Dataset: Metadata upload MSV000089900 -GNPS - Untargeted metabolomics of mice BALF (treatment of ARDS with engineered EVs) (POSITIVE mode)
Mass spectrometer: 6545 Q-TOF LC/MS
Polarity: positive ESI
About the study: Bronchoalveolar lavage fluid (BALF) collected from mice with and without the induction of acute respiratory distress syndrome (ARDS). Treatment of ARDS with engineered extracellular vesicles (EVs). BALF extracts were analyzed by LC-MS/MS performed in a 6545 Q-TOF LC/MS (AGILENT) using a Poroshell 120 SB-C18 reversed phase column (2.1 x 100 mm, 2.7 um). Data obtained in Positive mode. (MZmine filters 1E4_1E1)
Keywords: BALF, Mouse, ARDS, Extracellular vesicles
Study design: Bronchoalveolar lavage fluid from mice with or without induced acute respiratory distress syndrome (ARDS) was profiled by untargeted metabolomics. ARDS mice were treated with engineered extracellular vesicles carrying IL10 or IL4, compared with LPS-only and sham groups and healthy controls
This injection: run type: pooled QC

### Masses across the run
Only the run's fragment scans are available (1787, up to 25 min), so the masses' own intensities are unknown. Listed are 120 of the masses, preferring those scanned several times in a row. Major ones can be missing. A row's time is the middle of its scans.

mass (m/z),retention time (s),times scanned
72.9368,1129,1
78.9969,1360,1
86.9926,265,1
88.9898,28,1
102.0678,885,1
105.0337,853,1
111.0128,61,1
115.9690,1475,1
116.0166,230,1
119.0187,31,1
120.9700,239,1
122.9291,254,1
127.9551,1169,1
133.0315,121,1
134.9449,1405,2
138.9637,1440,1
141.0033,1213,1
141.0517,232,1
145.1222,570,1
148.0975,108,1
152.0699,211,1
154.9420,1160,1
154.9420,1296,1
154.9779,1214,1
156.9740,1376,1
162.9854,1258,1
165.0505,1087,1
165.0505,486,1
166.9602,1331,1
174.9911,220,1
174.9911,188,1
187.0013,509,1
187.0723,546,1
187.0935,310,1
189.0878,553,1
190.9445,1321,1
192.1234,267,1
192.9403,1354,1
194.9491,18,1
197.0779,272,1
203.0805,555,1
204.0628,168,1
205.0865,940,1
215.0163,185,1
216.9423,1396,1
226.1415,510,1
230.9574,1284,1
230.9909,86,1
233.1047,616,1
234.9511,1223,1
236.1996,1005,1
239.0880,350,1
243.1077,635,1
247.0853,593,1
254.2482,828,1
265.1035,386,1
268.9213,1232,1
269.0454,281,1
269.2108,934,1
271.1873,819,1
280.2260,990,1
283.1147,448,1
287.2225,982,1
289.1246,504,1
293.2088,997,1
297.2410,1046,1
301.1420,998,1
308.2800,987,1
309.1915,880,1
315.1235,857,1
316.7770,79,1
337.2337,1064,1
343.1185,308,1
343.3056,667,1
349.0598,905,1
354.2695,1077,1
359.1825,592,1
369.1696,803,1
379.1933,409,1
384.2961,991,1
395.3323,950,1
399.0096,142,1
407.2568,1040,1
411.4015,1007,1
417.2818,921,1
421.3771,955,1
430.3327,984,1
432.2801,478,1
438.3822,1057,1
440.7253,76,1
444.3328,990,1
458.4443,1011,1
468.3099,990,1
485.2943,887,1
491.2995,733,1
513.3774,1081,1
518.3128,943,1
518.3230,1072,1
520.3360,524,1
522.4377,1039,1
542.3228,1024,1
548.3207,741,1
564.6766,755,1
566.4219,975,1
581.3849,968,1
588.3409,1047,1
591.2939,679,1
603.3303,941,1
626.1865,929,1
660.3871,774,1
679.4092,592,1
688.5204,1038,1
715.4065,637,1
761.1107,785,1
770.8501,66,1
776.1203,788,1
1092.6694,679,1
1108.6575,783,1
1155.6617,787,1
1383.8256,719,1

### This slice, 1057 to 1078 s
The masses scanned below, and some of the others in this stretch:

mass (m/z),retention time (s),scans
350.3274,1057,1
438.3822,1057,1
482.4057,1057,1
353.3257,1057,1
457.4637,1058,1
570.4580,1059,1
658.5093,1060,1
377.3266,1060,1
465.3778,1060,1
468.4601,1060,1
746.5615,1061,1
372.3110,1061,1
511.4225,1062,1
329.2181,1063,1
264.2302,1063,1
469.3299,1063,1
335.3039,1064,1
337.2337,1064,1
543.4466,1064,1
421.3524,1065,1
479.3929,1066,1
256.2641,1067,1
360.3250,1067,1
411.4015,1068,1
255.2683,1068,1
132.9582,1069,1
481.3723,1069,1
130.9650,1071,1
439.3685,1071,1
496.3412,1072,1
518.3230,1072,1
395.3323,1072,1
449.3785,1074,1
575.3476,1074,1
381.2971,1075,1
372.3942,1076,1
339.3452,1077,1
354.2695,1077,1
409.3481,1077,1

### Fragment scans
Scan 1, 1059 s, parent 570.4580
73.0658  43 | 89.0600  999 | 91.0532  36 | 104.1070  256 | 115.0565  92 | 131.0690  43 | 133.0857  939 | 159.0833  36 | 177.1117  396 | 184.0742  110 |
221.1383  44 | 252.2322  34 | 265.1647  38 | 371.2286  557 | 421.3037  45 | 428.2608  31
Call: Ion formula C29H64NO9+; adduct and structure open. (p = 0.97). Class: Organooxygen compounds.
Fragment ions: 73.0658 C4H9O+ | 89.0600 C4H9O2+ | 131.0690 C6H11O3+ | 133.0857 C6H13O3+ | 177.1117 C8H17O4+ | 221.1383 C10H21O5+ | 371.2286 C16H35O9+

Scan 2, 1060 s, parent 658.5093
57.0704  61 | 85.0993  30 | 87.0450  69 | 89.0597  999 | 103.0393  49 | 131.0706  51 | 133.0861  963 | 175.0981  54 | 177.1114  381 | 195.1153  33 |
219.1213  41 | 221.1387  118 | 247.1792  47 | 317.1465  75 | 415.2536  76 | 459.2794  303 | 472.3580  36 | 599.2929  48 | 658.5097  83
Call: Ion C33H72NO11+, likely [M+NH4]+ of C33H68O11; structure open. (p = 0.73). Class: Organooxygen compounds.
Fragment ions: 57.0704 C4H9+ | 87.0450 C4H7O2+ | 89.0597 C4H9O2+ | 103.0393 C4H7O3+ | 131.0706 C6H11O3+ | 133.0861 C6H13O3+ | 177.1114 C8H17O4+ | 219.1213 C10H19O5+ | 221.1387 C10H21O5+ | 415.2536 C18H39O10+ | 459.2794 C20H43O11+ | 658.5097 precursor
Chance of each structure for C33H68O11 [M+NH4]+: CCCCCCCCCCCC(C)OCCOCCOCCOCCOCCOCCOCCOCCOCCOCCO (0.18) | C13-Alcohol-10-ethoxylate, CCCCCCCCCCCCCOCCOCCOCCOCCOCCOCCOCCOCCOCCOCCO (0.11) | not listed (0.71)

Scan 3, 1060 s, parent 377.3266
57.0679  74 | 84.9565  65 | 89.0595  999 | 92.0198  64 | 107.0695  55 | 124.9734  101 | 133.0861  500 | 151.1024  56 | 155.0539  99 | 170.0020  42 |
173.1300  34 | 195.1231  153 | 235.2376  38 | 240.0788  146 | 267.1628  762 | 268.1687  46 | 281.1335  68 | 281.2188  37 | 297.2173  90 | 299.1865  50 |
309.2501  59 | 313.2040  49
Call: Ion C21H45O5+, likely [M+H]+ of C21H44O5; structure open. (p = 0.75).
Fragment ions: 107.0695 C4H11O3+ | 195.1231 C8H19O5+
Chance of each structure for C21H44O5 [M+H]+: 2-[2-[2-(2-tridecoxyethoxy)ethoxy]ethoxy]ethanol, CCCCCCCCCCCCCOCCOCCOCCOCCO (0.17) | not listed (0.83)

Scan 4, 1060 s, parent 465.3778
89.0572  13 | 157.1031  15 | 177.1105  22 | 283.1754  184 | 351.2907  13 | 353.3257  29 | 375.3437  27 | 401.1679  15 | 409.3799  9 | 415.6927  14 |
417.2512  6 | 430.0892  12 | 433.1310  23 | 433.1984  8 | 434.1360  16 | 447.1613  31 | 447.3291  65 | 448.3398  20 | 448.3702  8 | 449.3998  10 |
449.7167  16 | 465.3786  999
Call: Ion C25H53O7+, likely [M+H]+ of C25H52O7; structure open. (p = 0.89). Class: Organooxygen compounds. This scan alone may not settle the call.
Fragment ions: 283.1754 C12H27O7+ | 351.2907 C22H39O3+ | 375.3437 C22H47O4+ (loss of C3H6O3) | 465.3786 precursor
Chance of each structure for C25H52O7 [M+H]+: CCCCCCCCCCCCCOCCOCCOCCOCCOCCOCCO (0.15) | CCCCCCCCCCCC(C)OCCOCCOCCOCCOCCOCCO (in silico) (0.07) | not listed (0.78)

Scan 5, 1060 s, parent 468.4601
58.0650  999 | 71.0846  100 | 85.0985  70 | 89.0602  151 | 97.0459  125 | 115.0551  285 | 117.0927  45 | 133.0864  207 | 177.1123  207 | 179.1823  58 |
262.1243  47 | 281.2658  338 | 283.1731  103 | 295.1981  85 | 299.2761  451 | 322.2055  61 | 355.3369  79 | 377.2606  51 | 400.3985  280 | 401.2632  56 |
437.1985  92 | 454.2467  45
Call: Losses from the precursor: C5H8 to 400.3985. No confident formula. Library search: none.

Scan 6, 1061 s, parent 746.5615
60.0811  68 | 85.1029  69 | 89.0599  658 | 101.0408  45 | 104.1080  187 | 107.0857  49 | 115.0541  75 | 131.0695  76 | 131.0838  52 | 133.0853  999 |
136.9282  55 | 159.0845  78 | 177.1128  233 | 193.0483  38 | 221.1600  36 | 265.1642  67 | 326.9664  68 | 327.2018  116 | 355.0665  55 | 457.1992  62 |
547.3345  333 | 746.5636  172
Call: Ion formula probably C37H80NO13+. (p = 0.58).
Fragment ions: 89.0599 C4H9O2+ | 107.0857 C8H11+ | 115.0541 C9H7+ | 131.0695 C6H11O3+ | 131.0838 C10H11+ | 133.0853 C6H13O3+ | 177.1128 C8H17O4+ | 265.1642 C12H25O6+ | 327.2018 C14H31O8+ | 547.3345 C24H51O13+ | 746.5636 precursor
Chance of each structure for C37H76O13 [M+NH4]+: CCCCCCCCCCCCCOCCOCCOCCOCCOCCOCCOCCOCCOCCOCCOCCOCCO (0.22) | not listed (0.78)

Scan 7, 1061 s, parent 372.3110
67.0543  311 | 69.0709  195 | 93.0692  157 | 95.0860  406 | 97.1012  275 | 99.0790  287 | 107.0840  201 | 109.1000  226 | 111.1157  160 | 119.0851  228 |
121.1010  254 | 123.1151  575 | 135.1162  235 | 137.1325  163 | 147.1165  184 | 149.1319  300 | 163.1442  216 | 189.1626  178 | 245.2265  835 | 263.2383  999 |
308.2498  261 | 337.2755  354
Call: Ion C21H42NO4+, likely [M+NH4]+ of C21H38O4; structure open. (p = 1.00).
Fragment ions: 67.0543 C5H7+ | 69.0709 C5H9+ | 93.0692 C7H9+ | 95.0860 C7H11+ | 97.1012 C7H13+ | 99.0790 C6H11O+ | 107.0840 C8H11+ | 109.1000 C8H13+ | 111.1157 C8H15+ | 119.0851 C9H11+ | 121.1010 C9H13+ | 123.1151 C9H15+ | 135.1162 C10H15+ | 137.1325 C10H17+ | 147.1165 C11H15+ | 149.1319 C11H17+ | 189.1626 C14H21+ | 245.2265 C18H29+ | 263.2383 C18H31O+ | 337.2755 C21H37O3+ (loss of H2O + NH3)

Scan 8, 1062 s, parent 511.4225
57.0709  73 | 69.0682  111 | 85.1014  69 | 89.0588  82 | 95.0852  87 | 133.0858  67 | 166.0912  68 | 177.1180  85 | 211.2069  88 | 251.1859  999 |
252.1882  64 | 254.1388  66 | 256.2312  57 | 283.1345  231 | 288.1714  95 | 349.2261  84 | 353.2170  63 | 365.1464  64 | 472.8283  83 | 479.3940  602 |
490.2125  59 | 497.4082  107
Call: Losses from the precursor: CH4O to 479.3940. No confident formula. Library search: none.

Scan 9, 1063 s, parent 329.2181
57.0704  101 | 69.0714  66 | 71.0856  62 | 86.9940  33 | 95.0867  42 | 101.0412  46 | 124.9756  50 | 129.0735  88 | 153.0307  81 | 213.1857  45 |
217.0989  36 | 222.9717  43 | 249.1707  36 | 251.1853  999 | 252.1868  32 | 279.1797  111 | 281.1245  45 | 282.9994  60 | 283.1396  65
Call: Ranked ion formulas (unconfirmed): C15H29N4O4+ 0.10. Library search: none.

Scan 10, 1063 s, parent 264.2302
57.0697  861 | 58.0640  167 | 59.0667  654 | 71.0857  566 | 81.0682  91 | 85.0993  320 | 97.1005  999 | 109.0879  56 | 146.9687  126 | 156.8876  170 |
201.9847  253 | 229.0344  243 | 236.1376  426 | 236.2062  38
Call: Ion C15H31NNaO+, likely [M+Na]+ of C15H31NO; structure open. Another ion of the same compound would help confirm this. (p = 0.92).
Fragment ions: 57.0697 C4H9+ | 58.0640 C3H8N+ | 71.0857 C5H11+ | 97.1005 C7H13+

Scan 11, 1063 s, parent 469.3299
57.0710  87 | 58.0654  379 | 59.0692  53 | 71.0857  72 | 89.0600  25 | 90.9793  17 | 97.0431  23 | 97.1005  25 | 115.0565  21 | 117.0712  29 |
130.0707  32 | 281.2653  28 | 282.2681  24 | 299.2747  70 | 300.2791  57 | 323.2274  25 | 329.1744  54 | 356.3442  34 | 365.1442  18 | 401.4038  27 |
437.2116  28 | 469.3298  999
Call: No confident formula. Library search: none.

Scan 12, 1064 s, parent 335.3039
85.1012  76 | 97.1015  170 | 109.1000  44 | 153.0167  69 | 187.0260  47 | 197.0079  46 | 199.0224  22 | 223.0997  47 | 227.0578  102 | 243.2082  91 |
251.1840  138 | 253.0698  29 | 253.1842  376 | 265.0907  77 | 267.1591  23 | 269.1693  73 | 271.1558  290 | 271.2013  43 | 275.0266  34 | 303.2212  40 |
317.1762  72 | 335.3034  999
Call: Ion formula C19H40N2NaO+; adduct and structure open. Another ion of the same compound would help confirm this.

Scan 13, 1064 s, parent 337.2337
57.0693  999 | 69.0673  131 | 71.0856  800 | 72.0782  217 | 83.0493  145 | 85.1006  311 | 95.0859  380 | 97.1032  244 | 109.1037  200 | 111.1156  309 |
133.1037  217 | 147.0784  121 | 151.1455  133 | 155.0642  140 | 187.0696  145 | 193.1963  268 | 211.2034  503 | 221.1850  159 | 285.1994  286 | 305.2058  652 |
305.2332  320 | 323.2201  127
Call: Losses from the precursor: CH4O to 305.2058. No confident formula. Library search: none.

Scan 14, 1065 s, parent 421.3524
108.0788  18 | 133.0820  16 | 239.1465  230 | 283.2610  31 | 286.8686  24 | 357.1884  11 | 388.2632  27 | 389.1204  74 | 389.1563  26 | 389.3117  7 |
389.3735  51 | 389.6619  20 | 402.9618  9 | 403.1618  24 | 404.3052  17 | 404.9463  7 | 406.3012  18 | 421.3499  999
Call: Ion formula probably C23H49O6+. Another ion of the same compound would help confirm this.

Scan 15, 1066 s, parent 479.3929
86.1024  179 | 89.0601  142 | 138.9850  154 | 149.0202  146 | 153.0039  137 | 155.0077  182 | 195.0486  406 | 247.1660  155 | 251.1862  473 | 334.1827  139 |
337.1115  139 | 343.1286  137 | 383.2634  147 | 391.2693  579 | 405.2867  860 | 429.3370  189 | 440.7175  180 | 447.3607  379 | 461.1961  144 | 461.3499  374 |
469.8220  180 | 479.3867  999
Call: No confident formula. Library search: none.

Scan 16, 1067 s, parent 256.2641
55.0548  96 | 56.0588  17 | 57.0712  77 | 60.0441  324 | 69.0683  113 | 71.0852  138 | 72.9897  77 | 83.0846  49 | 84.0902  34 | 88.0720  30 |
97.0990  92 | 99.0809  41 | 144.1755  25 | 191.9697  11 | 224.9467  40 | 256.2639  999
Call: Ion C16H34NO+, likely [M+H]+ of C16H33NO; structure open. This scan alone may not settle the call. (p = 0.80).
Fragment ions: 55.0548 C4H7+ | 60.0441 C2H6NO+ | 71.0852 C5H11+ | 83.0846 C6H11+ | 99.0809 C6H11O+ | 144.1755 C9H22N+ | 256.2639 precursor

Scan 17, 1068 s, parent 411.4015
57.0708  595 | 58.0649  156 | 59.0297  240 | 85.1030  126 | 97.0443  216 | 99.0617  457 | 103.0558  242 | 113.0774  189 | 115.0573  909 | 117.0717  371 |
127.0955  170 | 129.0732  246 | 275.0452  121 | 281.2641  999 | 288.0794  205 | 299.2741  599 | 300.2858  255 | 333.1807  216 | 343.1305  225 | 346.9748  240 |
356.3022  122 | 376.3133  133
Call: No confident formula. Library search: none.

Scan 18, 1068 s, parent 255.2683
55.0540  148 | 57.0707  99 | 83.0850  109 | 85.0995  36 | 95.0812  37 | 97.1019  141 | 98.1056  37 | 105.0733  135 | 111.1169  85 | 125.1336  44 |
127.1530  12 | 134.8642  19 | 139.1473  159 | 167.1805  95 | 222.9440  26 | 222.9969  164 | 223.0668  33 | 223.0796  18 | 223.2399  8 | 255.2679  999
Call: Ion formula probably C17H35O+. (p = 0.70).
Fragment ions: 55.0540 C4H7+ | 57.0707 C4H9+ | 83.0850 C6H11+ | 85.0995 C6H13+ | 97.1019 C7H13+ | 111.1169 C8H15+ | 139.1473 C10H19+ | 223.2399 C16H31+ (loss of CH4O) | 255.2679 precursor
Chance of each structure for C17H34O [M+H]+: 9-heptadecanone, CCCCCCCCC(=O)CCCCCCCC (0.22) | not listed (0.78)

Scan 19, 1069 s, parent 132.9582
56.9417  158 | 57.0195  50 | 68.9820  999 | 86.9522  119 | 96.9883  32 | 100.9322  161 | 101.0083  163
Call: Likely inorganic or metal-containing ion. (p = 0.80)

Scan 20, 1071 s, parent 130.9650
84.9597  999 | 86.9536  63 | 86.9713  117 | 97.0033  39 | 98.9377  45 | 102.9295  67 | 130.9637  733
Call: Likely inorganic or metal-containing ion. This scan alone may not settle the call. (p = 0.72)

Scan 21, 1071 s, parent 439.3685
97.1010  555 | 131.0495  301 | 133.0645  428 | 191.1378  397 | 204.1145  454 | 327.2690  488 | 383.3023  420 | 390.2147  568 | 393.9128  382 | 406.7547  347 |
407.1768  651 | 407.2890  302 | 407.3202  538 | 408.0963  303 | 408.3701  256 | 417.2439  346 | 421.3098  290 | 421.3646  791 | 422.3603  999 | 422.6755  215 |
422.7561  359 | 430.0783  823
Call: Losses from the precursor: C4H8 to 383.3023. No confident formula. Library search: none.

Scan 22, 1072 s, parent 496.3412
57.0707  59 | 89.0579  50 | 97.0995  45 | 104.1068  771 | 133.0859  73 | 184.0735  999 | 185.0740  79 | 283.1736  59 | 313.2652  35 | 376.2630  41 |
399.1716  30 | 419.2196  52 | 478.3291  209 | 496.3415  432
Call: lysophosphatidylcholine; LPC 16:0; C24H50NO7P; [M+H]+. Branching and the place of the chain on the backbone are not determined.
Fragment ions: 57.0707 C4H9+ | 97.0995 C7H13+ | 104.1068 C5H14NO+ | 184.0735 C5H15NO4P+ | 376.2630 C19H39NO4P+ | 478.3291 C24H49NO6P+ (loss of H2O) | 496.3415 precursor

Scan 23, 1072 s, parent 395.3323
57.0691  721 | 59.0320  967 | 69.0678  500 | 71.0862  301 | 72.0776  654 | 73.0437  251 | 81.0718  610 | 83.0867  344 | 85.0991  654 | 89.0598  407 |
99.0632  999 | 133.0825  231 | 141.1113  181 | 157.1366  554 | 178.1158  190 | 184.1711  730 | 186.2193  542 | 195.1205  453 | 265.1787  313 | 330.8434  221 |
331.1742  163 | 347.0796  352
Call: No confident formula. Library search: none.

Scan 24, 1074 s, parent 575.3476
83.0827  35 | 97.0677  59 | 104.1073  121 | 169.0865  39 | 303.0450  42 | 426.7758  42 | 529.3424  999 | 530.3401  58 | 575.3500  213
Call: Losses from the precursor: CH2O2 to 529.3424. Ranked ion formulas (unconfirmed): C35H47N2O5+ 0.34. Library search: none.

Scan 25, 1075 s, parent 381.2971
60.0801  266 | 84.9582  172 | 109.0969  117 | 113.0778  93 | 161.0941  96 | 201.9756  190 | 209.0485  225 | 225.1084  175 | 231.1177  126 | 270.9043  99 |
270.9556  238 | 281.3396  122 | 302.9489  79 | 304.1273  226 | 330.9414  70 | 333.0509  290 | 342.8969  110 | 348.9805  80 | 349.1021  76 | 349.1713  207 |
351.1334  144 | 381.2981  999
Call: Ion formula probably C21H42NaO4+. Another ion of the same compound would help confirm this. Some main peaks are unassigned, so the spectrum may be mixed.

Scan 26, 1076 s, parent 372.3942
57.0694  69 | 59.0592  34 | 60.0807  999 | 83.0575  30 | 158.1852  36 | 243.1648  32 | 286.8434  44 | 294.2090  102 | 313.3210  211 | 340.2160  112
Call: Losses from the precursor: C3H9N to 313.3210. No confident formula. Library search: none.

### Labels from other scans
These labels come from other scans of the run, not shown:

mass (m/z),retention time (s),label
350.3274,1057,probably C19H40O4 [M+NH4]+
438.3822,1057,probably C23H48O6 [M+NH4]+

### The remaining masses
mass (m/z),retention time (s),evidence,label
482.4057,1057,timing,probably [M+NH4]+ of the molecule that gives 465.3778 (C25H52O7)
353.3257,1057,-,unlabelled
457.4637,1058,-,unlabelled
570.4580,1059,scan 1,C29H64NO9+
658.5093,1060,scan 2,probably C33H68O11 [M+NH4]+
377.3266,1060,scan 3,probably C21H44O5 [M+H]+
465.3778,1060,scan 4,probably C25H52O7 [M+H]+
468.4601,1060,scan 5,unlabelled
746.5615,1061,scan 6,tentatively C37H80NO13+
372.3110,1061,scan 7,probably C21H38O4 [M+NH4]+
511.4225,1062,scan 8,unlabelled
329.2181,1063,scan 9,unlabelled
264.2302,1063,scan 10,probably C15H31NO [M+Na]+
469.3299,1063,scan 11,unlabelled
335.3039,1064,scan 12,probably C19H40N2NaO+
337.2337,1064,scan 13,unlabelled
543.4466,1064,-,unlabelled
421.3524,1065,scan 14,tentatively C23H49O6+
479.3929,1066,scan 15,unlabelled
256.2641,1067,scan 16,probably C16H33NO [M+H]+
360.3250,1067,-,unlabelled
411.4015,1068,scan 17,unlabelled
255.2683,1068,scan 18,tentatively C17H35O+
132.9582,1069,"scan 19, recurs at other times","probably an inorganic or metal-containing ion (perhaps background, or a peak's tail)"
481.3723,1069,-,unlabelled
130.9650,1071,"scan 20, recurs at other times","probably an inorganic or metal-containing ion (perhaps background, or a peak's tail)"
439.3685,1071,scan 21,unlabelled
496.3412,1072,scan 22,"LPC 16:0, C24H50NO7P [M+H]+"
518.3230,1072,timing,probably [M+Na]+ of the molecule that gives 496.3412 (LPC 16:0)
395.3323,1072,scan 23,unlabelled
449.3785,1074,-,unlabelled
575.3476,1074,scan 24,unlabelled
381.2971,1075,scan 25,tentatively C21H42NaO4+ (the spectrum may be mixed)
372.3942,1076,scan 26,unlabelled
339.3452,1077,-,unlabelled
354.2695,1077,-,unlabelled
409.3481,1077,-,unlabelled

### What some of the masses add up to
- At 1060 s, 2 masses probably come from one molecule, C25H52O7: 465.3778 [M+H]+ and 482.4057 [M+NH4]+.
- At 1072 s, 2 masses probably come from one molecule, LPC 16:0 (C24H50NO7P): 496.3412 [M+H]+ and 518.3230 [M+Na]+.